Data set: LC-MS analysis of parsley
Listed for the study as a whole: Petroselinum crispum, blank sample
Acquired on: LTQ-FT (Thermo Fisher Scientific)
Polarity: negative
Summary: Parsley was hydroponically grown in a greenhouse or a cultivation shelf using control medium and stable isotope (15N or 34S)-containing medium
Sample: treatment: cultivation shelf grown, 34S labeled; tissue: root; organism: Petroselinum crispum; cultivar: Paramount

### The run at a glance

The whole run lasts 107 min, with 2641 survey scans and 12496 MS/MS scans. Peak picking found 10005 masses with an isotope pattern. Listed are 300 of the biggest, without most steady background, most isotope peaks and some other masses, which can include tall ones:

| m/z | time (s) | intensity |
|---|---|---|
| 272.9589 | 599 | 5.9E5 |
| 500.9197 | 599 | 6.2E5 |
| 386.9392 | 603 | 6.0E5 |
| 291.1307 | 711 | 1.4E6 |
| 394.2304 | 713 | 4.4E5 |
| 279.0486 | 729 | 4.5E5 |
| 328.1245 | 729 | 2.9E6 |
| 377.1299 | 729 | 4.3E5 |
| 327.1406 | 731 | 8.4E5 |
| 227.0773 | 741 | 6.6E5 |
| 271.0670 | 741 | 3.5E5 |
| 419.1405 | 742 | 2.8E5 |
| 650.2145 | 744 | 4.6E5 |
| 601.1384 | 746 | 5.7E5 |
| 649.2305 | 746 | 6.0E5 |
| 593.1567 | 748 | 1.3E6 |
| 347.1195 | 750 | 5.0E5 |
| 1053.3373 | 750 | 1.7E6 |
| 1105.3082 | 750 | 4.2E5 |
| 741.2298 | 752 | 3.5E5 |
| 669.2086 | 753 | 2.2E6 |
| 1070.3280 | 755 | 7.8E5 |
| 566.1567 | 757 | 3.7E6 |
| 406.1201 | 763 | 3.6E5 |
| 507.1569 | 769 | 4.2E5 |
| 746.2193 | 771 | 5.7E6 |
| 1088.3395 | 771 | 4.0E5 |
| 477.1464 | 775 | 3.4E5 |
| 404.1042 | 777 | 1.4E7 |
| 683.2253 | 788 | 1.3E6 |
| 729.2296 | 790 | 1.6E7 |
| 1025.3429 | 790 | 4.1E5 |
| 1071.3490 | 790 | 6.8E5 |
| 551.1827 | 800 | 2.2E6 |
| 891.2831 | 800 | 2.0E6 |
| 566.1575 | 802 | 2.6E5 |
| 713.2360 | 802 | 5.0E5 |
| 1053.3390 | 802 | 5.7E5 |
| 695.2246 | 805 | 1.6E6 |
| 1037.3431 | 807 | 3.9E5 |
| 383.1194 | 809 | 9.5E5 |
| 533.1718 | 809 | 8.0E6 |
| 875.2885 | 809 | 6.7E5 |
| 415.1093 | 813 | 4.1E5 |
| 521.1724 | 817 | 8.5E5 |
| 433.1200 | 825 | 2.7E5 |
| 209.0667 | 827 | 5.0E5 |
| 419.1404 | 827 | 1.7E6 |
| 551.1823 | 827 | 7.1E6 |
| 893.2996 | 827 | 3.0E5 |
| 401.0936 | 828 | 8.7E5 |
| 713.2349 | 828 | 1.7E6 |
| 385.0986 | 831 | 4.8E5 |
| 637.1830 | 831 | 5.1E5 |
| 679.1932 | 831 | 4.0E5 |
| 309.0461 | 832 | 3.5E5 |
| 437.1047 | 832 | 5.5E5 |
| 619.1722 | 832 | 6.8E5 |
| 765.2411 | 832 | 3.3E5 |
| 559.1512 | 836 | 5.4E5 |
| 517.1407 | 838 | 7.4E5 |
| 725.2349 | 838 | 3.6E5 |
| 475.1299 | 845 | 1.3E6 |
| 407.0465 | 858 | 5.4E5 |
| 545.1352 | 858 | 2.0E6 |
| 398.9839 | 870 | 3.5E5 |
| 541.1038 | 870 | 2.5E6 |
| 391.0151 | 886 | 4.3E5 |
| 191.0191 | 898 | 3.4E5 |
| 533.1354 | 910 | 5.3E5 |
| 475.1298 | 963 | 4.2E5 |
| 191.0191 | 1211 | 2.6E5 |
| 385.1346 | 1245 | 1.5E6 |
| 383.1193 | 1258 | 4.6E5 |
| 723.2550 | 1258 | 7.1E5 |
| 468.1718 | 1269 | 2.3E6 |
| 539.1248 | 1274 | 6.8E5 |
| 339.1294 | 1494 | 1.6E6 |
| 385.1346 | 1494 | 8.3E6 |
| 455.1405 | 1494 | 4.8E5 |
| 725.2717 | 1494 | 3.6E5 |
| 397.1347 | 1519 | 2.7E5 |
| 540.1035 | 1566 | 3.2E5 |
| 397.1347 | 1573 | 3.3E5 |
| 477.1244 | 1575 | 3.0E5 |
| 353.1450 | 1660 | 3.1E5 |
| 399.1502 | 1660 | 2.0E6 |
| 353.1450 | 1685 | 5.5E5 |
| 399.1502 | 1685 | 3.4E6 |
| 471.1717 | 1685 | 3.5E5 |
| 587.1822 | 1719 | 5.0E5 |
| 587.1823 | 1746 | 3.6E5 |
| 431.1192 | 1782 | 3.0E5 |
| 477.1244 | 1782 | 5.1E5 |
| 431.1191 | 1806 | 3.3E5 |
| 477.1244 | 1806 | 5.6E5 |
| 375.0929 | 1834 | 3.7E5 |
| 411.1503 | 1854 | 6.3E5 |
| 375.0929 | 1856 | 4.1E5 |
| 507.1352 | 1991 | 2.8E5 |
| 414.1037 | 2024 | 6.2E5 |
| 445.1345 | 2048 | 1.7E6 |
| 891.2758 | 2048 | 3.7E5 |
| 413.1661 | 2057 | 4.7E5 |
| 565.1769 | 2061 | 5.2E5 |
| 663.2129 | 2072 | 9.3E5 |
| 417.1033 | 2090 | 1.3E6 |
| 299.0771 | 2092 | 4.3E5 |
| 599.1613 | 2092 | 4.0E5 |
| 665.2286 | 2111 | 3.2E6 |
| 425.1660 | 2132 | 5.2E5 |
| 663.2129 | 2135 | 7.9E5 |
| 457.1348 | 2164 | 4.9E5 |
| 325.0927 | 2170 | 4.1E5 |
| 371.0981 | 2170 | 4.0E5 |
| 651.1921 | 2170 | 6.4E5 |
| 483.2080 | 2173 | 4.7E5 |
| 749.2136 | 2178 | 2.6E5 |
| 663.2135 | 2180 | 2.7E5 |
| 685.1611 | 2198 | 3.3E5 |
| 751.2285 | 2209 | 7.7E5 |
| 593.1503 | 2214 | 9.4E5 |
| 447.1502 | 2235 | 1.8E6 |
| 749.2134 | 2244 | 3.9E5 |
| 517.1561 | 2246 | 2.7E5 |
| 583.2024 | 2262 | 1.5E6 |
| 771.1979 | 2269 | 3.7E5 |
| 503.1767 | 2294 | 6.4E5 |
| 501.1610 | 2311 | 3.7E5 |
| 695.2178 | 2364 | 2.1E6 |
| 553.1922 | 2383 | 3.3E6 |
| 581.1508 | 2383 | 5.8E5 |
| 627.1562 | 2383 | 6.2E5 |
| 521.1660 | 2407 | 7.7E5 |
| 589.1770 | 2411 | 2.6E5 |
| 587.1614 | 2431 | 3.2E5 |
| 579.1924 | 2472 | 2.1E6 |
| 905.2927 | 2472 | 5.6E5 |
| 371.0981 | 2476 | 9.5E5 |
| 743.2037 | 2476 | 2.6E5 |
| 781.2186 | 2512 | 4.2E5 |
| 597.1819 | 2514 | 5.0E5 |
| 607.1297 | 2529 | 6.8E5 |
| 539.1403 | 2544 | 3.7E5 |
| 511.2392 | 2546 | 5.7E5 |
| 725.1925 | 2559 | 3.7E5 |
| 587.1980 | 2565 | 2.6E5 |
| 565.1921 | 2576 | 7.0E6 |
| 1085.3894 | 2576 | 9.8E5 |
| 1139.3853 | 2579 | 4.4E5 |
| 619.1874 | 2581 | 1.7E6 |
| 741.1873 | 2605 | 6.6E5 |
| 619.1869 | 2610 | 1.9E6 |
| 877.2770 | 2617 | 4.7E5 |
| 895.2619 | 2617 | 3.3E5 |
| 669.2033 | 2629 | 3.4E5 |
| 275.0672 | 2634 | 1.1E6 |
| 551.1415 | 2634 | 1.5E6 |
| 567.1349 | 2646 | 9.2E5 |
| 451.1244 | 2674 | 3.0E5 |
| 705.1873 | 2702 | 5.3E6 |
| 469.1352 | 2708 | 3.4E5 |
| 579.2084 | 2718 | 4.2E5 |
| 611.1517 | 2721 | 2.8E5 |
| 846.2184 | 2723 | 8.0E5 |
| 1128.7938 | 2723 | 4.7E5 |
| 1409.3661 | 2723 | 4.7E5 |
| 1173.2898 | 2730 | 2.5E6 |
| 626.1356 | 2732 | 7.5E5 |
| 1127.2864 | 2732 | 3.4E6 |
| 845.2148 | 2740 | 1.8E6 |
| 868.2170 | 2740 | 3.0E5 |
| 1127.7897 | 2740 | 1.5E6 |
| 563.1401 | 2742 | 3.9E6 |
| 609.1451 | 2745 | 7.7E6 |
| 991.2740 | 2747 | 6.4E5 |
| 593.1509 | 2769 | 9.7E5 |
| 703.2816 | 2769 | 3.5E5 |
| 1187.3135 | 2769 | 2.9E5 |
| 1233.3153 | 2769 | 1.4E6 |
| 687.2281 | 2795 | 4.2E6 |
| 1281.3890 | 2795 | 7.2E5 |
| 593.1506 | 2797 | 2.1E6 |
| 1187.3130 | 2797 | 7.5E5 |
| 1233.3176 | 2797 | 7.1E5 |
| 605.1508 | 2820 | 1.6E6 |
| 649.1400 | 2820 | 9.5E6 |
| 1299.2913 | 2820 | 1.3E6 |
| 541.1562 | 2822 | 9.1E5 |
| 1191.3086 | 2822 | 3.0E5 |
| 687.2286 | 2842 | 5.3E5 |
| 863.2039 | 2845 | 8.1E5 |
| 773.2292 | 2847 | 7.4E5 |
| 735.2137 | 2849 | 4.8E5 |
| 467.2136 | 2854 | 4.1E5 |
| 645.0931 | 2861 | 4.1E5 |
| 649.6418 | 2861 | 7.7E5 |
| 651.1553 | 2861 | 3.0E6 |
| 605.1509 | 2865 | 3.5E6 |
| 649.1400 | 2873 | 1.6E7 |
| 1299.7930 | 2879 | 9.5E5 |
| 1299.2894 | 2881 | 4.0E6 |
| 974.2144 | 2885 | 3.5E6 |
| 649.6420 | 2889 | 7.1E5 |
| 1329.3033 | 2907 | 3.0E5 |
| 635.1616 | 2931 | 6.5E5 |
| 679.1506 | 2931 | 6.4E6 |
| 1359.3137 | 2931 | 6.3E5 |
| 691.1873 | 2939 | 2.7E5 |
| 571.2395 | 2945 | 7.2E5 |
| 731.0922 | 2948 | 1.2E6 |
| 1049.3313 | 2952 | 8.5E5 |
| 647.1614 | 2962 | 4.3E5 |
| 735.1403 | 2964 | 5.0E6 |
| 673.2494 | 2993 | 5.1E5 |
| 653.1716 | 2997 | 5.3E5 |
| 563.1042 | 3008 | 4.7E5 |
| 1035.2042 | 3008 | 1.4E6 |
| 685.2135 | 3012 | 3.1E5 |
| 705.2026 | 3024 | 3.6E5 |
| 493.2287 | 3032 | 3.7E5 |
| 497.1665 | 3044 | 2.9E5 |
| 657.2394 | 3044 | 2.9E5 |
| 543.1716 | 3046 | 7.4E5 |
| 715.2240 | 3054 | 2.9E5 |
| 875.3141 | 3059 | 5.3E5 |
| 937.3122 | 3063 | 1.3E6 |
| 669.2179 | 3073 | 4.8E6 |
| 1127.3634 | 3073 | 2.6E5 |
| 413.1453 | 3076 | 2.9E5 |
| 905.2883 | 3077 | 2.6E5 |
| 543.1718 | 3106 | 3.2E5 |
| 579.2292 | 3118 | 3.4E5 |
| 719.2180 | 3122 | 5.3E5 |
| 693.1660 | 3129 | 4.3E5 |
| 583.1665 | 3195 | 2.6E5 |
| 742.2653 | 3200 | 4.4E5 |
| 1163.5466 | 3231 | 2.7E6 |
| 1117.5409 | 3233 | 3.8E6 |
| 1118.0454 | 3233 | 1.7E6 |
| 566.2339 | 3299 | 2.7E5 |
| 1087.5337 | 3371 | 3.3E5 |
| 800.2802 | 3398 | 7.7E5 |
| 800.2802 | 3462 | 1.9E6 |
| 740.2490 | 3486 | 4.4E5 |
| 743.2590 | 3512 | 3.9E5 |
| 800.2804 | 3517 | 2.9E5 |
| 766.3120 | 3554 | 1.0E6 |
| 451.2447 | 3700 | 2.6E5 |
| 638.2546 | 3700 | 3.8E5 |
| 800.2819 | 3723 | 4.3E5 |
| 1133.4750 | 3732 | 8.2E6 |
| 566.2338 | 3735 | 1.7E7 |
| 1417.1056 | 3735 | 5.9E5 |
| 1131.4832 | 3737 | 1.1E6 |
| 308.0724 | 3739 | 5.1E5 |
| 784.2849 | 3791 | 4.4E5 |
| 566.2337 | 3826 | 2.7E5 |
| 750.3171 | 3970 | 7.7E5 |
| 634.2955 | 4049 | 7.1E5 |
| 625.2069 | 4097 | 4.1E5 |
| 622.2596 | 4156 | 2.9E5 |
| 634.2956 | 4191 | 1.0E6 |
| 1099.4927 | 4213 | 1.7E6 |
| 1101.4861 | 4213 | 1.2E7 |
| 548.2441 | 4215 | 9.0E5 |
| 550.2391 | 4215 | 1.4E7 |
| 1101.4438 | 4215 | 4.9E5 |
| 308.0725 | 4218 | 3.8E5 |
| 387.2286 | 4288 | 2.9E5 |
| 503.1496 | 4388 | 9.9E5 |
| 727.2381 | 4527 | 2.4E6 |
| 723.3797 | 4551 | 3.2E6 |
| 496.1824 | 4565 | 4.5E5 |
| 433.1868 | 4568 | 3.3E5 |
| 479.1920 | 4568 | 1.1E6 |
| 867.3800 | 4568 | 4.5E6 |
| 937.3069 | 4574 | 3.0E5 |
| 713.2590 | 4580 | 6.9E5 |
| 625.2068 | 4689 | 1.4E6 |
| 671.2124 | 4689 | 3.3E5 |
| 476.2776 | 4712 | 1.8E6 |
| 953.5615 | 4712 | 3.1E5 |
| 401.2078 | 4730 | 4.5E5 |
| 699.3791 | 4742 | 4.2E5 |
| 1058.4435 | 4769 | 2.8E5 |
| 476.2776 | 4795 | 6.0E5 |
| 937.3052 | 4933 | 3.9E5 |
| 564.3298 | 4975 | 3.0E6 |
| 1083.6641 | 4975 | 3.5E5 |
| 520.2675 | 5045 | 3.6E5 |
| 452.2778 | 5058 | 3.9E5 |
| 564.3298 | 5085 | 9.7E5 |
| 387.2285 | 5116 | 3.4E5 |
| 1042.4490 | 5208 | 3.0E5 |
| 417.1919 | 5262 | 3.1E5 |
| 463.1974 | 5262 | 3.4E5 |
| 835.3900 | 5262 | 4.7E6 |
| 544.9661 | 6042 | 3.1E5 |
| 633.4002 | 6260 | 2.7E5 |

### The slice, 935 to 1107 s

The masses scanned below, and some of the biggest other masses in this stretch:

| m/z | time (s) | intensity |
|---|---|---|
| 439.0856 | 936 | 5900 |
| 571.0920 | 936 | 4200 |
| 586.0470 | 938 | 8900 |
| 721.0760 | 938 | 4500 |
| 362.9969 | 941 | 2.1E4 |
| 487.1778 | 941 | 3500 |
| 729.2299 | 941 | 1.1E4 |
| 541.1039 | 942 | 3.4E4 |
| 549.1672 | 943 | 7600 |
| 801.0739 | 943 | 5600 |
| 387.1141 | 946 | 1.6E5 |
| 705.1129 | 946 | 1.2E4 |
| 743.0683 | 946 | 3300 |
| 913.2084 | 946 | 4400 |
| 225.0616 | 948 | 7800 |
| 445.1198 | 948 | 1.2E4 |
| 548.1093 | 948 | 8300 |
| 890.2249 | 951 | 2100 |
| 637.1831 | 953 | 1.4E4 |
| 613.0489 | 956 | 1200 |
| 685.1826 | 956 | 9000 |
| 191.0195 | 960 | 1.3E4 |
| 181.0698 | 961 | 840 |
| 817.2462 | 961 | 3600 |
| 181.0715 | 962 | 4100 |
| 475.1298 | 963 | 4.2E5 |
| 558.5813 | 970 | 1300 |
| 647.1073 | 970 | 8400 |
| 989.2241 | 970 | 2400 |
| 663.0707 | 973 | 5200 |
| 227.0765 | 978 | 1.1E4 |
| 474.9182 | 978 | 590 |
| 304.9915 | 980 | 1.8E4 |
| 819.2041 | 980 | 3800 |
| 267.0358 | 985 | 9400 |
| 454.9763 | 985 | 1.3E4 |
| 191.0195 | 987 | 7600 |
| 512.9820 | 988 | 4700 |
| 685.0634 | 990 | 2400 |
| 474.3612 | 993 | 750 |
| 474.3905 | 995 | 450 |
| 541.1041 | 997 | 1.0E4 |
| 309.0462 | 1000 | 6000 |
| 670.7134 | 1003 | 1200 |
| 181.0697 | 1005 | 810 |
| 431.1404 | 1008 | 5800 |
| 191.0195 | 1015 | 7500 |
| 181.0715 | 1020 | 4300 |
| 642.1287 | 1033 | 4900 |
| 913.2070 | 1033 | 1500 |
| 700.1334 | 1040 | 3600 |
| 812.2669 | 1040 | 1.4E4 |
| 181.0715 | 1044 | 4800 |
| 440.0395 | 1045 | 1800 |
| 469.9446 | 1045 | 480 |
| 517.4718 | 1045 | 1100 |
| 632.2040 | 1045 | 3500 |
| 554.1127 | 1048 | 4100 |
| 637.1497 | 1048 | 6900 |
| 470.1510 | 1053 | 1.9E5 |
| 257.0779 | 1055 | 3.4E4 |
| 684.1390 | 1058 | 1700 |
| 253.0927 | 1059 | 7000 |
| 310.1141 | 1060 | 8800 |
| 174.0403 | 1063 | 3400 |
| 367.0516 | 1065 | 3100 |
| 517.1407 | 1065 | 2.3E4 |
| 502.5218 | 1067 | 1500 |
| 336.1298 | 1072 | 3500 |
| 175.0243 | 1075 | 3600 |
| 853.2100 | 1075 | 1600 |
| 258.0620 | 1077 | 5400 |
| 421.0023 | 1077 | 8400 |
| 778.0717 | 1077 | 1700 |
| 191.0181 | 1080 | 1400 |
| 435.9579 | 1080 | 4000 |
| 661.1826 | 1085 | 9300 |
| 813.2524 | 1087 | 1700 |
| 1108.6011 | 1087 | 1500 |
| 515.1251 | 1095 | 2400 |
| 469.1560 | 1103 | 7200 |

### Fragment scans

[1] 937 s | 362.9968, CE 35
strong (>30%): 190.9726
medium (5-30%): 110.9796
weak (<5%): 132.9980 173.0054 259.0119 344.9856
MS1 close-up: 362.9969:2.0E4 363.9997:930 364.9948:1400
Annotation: Likely inorganic or metal-containing ion. (p = 0.65)

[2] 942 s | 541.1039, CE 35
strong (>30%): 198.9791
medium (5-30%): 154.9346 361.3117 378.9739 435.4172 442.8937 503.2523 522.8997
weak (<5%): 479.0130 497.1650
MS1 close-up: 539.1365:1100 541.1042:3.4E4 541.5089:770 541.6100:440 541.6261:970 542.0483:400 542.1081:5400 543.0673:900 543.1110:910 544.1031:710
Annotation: Tentative composition C27H20F3N2O5S-. (p = 0.61).
Candidates for C27H21F3N2O5S [M-H]-, with the chance of each:
  elismetrep, O=C(O)c1ccc(S(=O)(=O)N(Cc2ccc(OC(F)(F)F)cc2)c2ncc3ccccc3c2C2CC2)cc1 (39%)
  not listed (61%)

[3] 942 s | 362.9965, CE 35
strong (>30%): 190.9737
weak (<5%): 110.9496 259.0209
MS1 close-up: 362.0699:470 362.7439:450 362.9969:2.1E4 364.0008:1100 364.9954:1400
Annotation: Likely inorganic or metal-containing ion. A better scan would help confirm this. (p = 0.78)

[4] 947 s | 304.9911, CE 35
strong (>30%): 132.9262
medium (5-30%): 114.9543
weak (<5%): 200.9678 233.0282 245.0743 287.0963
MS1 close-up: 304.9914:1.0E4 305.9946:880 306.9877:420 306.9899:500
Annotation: Likely inorganic or metal-containing ion. (p = 0.65)

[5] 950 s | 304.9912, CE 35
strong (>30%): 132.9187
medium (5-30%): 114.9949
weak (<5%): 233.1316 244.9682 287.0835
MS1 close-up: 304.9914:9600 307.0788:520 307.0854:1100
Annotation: Likely inorganic or metal-containing ion. (p = 0.65)

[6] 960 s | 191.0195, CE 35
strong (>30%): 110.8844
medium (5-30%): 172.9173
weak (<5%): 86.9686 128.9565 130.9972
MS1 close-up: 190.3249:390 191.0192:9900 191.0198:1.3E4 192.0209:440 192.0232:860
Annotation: Composition C6H7O7-; not identified further. A better scan would help confirm this. Much of the strong signal is not assigned to this ion.

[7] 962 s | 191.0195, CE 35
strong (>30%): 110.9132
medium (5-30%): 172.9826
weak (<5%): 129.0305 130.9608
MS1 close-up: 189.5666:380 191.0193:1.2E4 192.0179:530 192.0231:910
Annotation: Likely inorganic or metal-containing ion. A better scan would help confirm this. (p = 0.78)

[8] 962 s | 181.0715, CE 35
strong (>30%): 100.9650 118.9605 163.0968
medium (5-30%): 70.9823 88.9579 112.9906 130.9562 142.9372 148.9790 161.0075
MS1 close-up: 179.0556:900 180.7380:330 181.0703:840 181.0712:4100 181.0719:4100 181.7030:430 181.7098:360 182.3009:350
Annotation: Tentative composition C6H13O6-. Much of the strong signal is not assigned to this ion. The spectrum may be mixed.

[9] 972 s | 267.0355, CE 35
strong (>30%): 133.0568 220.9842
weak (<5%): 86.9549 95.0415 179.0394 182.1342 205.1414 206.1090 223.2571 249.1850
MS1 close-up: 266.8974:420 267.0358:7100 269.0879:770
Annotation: Tentative formulas, best first: C12H12ClN2OS- 0.46.

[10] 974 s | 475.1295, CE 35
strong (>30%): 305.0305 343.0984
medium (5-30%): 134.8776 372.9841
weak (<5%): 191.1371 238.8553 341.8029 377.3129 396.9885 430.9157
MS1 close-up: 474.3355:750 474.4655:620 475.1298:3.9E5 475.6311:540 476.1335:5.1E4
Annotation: Tentative formulas, best first: C27H21F2N2O2S- 0.54; C24H22F3N2O3S- 0.45.

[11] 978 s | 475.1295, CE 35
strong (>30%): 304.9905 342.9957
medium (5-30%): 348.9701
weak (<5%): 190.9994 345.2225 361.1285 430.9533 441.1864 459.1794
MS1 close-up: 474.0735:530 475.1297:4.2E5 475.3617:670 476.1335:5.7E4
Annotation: Tentative formulas, best first: C17H23N4O12- 0.08.

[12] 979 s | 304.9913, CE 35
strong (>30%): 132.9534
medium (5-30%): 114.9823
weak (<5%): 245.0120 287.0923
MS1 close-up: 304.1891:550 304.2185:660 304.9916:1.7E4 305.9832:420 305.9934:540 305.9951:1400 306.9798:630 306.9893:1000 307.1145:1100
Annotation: Likely inorganic or metal-containing ion. (p = 0.65)

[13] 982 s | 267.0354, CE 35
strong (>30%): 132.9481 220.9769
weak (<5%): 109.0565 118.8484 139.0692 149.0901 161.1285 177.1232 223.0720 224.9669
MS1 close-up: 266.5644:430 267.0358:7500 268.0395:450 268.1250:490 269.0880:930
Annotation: Likely inorganic or metal-containing ion. (p = 0.65)

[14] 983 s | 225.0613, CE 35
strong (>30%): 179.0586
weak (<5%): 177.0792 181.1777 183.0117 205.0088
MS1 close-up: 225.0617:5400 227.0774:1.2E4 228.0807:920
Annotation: Tentative composition C7H13O8-.

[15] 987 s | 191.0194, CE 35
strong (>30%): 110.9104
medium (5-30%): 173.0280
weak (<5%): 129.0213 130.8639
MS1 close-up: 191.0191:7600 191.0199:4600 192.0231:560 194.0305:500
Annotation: Composition C6H7O7-; not identified further. A better scan would help confirm this. Much of the strong signal is not assigned to this ion.

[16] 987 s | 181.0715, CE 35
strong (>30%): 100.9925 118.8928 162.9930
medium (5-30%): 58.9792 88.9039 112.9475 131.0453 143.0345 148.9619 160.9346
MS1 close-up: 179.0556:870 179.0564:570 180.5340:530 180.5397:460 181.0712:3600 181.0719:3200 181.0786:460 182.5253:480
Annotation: Tentative composition C6H13O6-. Much of the strong signal is not assigned to this ion. The spectrum may be mixed.

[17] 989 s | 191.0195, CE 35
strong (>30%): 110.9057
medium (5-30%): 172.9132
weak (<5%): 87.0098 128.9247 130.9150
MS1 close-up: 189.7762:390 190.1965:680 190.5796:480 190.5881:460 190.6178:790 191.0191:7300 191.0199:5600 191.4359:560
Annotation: Composition C6H7O7-; not identified further. A better scan would help confirm this. Much of the strong signal is not assigned to this ion. The spectrum may be mixed.

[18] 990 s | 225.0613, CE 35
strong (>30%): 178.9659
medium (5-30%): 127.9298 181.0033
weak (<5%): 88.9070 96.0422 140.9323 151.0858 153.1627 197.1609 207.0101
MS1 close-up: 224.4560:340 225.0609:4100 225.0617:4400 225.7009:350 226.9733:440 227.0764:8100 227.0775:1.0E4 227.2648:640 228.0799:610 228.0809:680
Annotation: Tentative composition C7H13O8-. A better scan would help confirm this. Much of the strong signal is not assigned to this ion. The spectrum may be mixed.

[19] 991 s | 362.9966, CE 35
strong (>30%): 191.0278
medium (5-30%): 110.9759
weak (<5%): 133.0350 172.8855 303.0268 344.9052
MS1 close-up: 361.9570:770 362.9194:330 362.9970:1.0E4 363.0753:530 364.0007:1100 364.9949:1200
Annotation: Likely inorganic or metal-containing ion. A better scan would help confirm this. (p = 0.78)

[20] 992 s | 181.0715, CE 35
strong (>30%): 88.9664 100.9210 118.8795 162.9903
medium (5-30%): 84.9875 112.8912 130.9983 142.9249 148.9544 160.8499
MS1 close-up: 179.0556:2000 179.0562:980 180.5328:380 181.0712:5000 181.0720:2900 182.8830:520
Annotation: Tentative composition C6H13O6-. A better scan would help confirm this. Much of the strong signal is not assigned to this ion.

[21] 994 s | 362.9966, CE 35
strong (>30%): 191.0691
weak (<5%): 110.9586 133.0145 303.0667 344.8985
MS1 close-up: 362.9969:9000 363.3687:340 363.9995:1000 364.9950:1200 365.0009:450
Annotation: Likely inorganic or metal-containing ion. A better scan would help confirm this. (p = 0.78)

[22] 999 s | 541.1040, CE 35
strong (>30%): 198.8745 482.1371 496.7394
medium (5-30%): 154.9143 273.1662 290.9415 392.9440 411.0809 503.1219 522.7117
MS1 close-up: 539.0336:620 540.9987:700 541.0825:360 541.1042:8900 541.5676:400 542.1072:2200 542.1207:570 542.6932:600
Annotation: Likely inorganic or metal-containing ion. (p = 0.65)

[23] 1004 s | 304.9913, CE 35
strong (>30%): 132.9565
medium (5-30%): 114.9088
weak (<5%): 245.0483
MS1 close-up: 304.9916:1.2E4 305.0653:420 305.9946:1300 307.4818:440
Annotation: Likely inorganic or metal-containing ion. A better scan would help confirm this. (p = 0.78)

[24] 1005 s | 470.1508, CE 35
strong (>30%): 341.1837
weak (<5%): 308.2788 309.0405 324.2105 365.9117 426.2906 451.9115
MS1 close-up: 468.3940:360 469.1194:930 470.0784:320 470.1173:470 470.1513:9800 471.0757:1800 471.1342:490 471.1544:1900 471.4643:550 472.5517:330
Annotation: Tentative formulas, best first: C25H23F3N3OS- 0.54. If right, neutral C25H24F3N3OS, [M-H]-.

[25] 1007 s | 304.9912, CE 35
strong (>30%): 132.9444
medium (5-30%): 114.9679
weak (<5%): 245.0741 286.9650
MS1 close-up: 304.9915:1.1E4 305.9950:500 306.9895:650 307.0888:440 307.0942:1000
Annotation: Likely inorganic or metal-containing ion. (p = 0.65)

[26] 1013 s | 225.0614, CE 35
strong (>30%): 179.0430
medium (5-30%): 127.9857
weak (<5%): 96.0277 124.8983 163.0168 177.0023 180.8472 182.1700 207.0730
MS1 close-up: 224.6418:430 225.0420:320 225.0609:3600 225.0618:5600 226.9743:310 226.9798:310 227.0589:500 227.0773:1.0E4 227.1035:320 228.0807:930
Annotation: Composition C7H13O8-; not identified further. A better scan would help confirm this. Much of the strong signal is not assigned to this ion.

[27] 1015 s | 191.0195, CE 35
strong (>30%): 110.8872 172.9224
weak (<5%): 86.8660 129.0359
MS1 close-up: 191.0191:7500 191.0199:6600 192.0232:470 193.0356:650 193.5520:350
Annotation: Tentative composition C6H7O7-. Much of the strong signal is not assigned to this ion. The spectrum may be mixed.

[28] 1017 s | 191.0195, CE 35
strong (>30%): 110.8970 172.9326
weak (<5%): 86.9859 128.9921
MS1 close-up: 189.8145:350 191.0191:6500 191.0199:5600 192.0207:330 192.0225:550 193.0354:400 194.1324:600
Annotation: Tentative composition C6H7O7-. A better scan would help confirm this. Much of the strong signal is not assigned to this ion.

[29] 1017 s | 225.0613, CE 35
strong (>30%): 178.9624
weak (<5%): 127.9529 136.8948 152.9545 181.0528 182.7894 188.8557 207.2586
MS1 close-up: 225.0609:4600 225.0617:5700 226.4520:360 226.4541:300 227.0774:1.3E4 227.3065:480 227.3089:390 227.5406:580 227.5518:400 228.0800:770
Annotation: Composition C7H13O8-; not identified further. A better scan would help confirm this. Much of the strong signal is not assigned to this ion.

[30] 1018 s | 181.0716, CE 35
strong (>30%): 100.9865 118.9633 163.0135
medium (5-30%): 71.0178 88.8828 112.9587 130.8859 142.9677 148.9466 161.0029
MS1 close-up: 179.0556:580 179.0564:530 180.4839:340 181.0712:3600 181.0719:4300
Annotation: Tentative composition C6H13O6-. Much of the strong signal is not assigned to this ion.

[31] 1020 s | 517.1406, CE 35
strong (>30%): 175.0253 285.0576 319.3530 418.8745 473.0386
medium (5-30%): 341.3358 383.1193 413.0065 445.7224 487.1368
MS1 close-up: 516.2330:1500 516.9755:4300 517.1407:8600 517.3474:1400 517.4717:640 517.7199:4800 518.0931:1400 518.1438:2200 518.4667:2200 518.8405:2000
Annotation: Tentative composition C18H29O17-. Much of the strong signal is not assigned to this ion. The spectrum may be mixed.

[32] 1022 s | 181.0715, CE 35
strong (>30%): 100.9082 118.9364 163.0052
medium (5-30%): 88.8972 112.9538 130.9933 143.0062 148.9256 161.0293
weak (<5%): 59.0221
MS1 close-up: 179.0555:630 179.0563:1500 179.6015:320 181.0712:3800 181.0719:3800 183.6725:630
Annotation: Tentative composition C6H13O6-. Much of the strong signal is not assigned to this ion.

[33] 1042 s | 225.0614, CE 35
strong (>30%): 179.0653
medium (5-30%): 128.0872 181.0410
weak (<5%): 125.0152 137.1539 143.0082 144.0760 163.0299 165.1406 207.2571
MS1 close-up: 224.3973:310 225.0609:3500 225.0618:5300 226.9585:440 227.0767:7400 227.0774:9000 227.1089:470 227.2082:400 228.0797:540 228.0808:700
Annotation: Composition C7H13O8-; not identified further. A better scan would help confirm this. Much of the strong signal is not assigned to this ion.

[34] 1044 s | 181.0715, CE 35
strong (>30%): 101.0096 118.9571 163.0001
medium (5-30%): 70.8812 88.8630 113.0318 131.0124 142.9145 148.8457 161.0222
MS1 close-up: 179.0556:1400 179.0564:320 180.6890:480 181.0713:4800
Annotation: Tentative composition C6H13O6-. Much of the strong signal is not assigned to this ion.

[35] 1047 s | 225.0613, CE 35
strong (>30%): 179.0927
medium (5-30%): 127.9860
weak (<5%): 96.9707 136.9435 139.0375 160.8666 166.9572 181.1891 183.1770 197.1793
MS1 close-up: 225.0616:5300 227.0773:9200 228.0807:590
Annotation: Tentative composition C7H13O8-. Much of the strong signal is not assigned to this ion.

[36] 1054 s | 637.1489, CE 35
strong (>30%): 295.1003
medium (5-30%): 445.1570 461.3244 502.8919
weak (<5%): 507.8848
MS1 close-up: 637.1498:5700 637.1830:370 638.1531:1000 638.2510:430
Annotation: Tentative formulas, best first: C20H34N2O19P- 0.26.

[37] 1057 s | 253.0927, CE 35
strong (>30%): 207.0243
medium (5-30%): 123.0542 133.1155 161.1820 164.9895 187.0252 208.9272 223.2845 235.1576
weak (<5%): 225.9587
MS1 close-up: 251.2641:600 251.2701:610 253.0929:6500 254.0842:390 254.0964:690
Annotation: Tentative composition C9H17O8-. Much of the strong signal is not assigned to this ion.

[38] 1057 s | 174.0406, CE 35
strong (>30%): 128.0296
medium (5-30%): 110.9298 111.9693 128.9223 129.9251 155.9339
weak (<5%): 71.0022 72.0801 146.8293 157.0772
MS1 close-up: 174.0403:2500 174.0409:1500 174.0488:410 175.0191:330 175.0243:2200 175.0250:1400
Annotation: Tentative composition C6H8NO5-. Much of the strong signal is not assigned to this ion.

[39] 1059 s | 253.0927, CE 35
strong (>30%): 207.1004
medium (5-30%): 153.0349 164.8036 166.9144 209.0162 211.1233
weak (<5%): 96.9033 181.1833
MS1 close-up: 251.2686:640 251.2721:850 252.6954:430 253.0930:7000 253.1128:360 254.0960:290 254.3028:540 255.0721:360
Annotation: Tentative composition C9H17O8-. Much of the strong signal is not assigned to this ion.

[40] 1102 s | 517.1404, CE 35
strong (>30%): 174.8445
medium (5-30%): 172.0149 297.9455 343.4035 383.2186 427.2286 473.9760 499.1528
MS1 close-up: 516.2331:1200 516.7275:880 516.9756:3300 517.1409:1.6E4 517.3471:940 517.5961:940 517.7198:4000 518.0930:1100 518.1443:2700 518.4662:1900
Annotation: Tentative composition C18H29O17-. A better scan would help confirm this. Much of the strong signal is not assigned to this ion.

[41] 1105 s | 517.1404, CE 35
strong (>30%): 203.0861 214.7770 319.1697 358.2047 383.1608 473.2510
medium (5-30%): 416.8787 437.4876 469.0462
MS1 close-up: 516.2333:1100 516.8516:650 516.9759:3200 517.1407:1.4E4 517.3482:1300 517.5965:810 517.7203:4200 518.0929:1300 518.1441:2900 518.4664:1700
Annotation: Tentative composition C18H29O17-. A better scan would help confirm this. Much of the strong signal is not assigned to this ion.

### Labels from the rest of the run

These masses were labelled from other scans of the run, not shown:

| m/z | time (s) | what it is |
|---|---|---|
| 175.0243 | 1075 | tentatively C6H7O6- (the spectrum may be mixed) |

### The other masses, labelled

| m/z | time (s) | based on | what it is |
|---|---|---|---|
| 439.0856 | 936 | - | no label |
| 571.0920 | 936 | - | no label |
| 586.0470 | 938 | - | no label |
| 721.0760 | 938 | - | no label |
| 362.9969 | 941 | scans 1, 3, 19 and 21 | probably an inorganic or metal-containing ion |
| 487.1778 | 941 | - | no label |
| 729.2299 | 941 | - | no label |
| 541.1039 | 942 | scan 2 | tentatively C27H20F3N2O5S- |
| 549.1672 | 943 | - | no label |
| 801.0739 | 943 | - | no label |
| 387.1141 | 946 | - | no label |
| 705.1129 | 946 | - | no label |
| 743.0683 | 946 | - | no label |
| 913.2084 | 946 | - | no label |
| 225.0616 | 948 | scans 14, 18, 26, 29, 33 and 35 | tentatively C7H13O8- |
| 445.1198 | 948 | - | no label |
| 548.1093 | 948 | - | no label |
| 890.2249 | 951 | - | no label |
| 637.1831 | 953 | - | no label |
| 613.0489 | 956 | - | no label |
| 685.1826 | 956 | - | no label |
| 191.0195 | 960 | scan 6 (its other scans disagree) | probably C6H7O7- (the spectrum may be mixed) |
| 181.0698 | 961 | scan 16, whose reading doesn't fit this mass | no label |
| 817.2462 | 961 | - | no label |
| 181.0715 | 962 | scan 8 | tentatively C6H13O6- (the spectrum may be mixed) |
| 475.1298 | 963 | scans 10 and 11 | no label |
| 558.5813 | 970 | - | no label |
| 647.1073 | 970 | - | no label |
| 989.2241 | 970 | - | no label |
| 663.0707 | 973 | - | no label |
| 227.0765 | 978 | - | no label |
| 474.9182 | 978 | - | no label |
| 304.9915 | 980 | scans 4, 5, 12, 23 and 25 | probably an inorganic or metal-containing ion |
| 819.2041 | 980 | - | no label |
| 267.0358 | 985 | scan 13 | probably an inorganic or metal-containing ion |
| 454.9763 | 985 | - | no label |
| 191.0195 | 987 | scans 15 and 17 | probably C6H7O7- (the spectrum may be mixed) |
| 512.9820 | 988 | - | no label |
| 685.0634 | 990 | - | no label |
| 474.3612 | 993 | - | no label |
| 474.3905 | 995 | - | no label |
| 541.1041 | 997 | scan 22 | probably an inorganic or metal-containing ion |
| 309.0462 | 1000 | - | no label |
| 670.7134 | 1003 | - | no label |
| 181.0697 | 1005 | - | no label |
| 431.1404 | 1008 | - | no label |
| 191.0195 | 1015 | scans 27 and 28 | tentatively C6H7O7- (the spectrum may be mixed) |
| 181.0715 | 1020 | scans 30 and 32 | tentatively C6H13O6- (the spectrum may be mixed) |
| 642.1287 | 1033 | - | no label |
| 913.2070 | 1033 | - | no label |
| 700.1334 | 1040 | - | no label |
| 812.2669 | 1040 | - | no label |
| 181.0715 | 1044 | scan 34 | tentatively C6H13O6- (the spectrum may be mixed) |
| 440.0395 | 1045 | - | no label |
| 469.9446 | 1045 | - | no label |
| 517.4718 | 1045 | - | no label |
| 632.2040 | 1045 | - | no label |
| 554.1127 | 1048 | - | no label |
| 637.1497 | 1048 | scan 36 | no label |
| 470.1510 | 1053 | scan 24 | no label |
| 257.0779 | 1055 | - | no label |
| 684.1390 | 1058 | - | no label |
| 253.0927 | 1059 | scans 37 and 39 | tentatively C9H17O8- (the spectrum may be mixed) |
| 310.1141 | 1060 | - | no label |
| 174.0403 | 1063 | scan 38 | tentatively C6H8NO5- (the spectrum may be mixed) |
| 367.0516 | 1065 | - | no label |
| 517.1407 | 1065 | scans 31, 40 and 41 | tentatively C18H29O17- (the spectrum may be mixed) |
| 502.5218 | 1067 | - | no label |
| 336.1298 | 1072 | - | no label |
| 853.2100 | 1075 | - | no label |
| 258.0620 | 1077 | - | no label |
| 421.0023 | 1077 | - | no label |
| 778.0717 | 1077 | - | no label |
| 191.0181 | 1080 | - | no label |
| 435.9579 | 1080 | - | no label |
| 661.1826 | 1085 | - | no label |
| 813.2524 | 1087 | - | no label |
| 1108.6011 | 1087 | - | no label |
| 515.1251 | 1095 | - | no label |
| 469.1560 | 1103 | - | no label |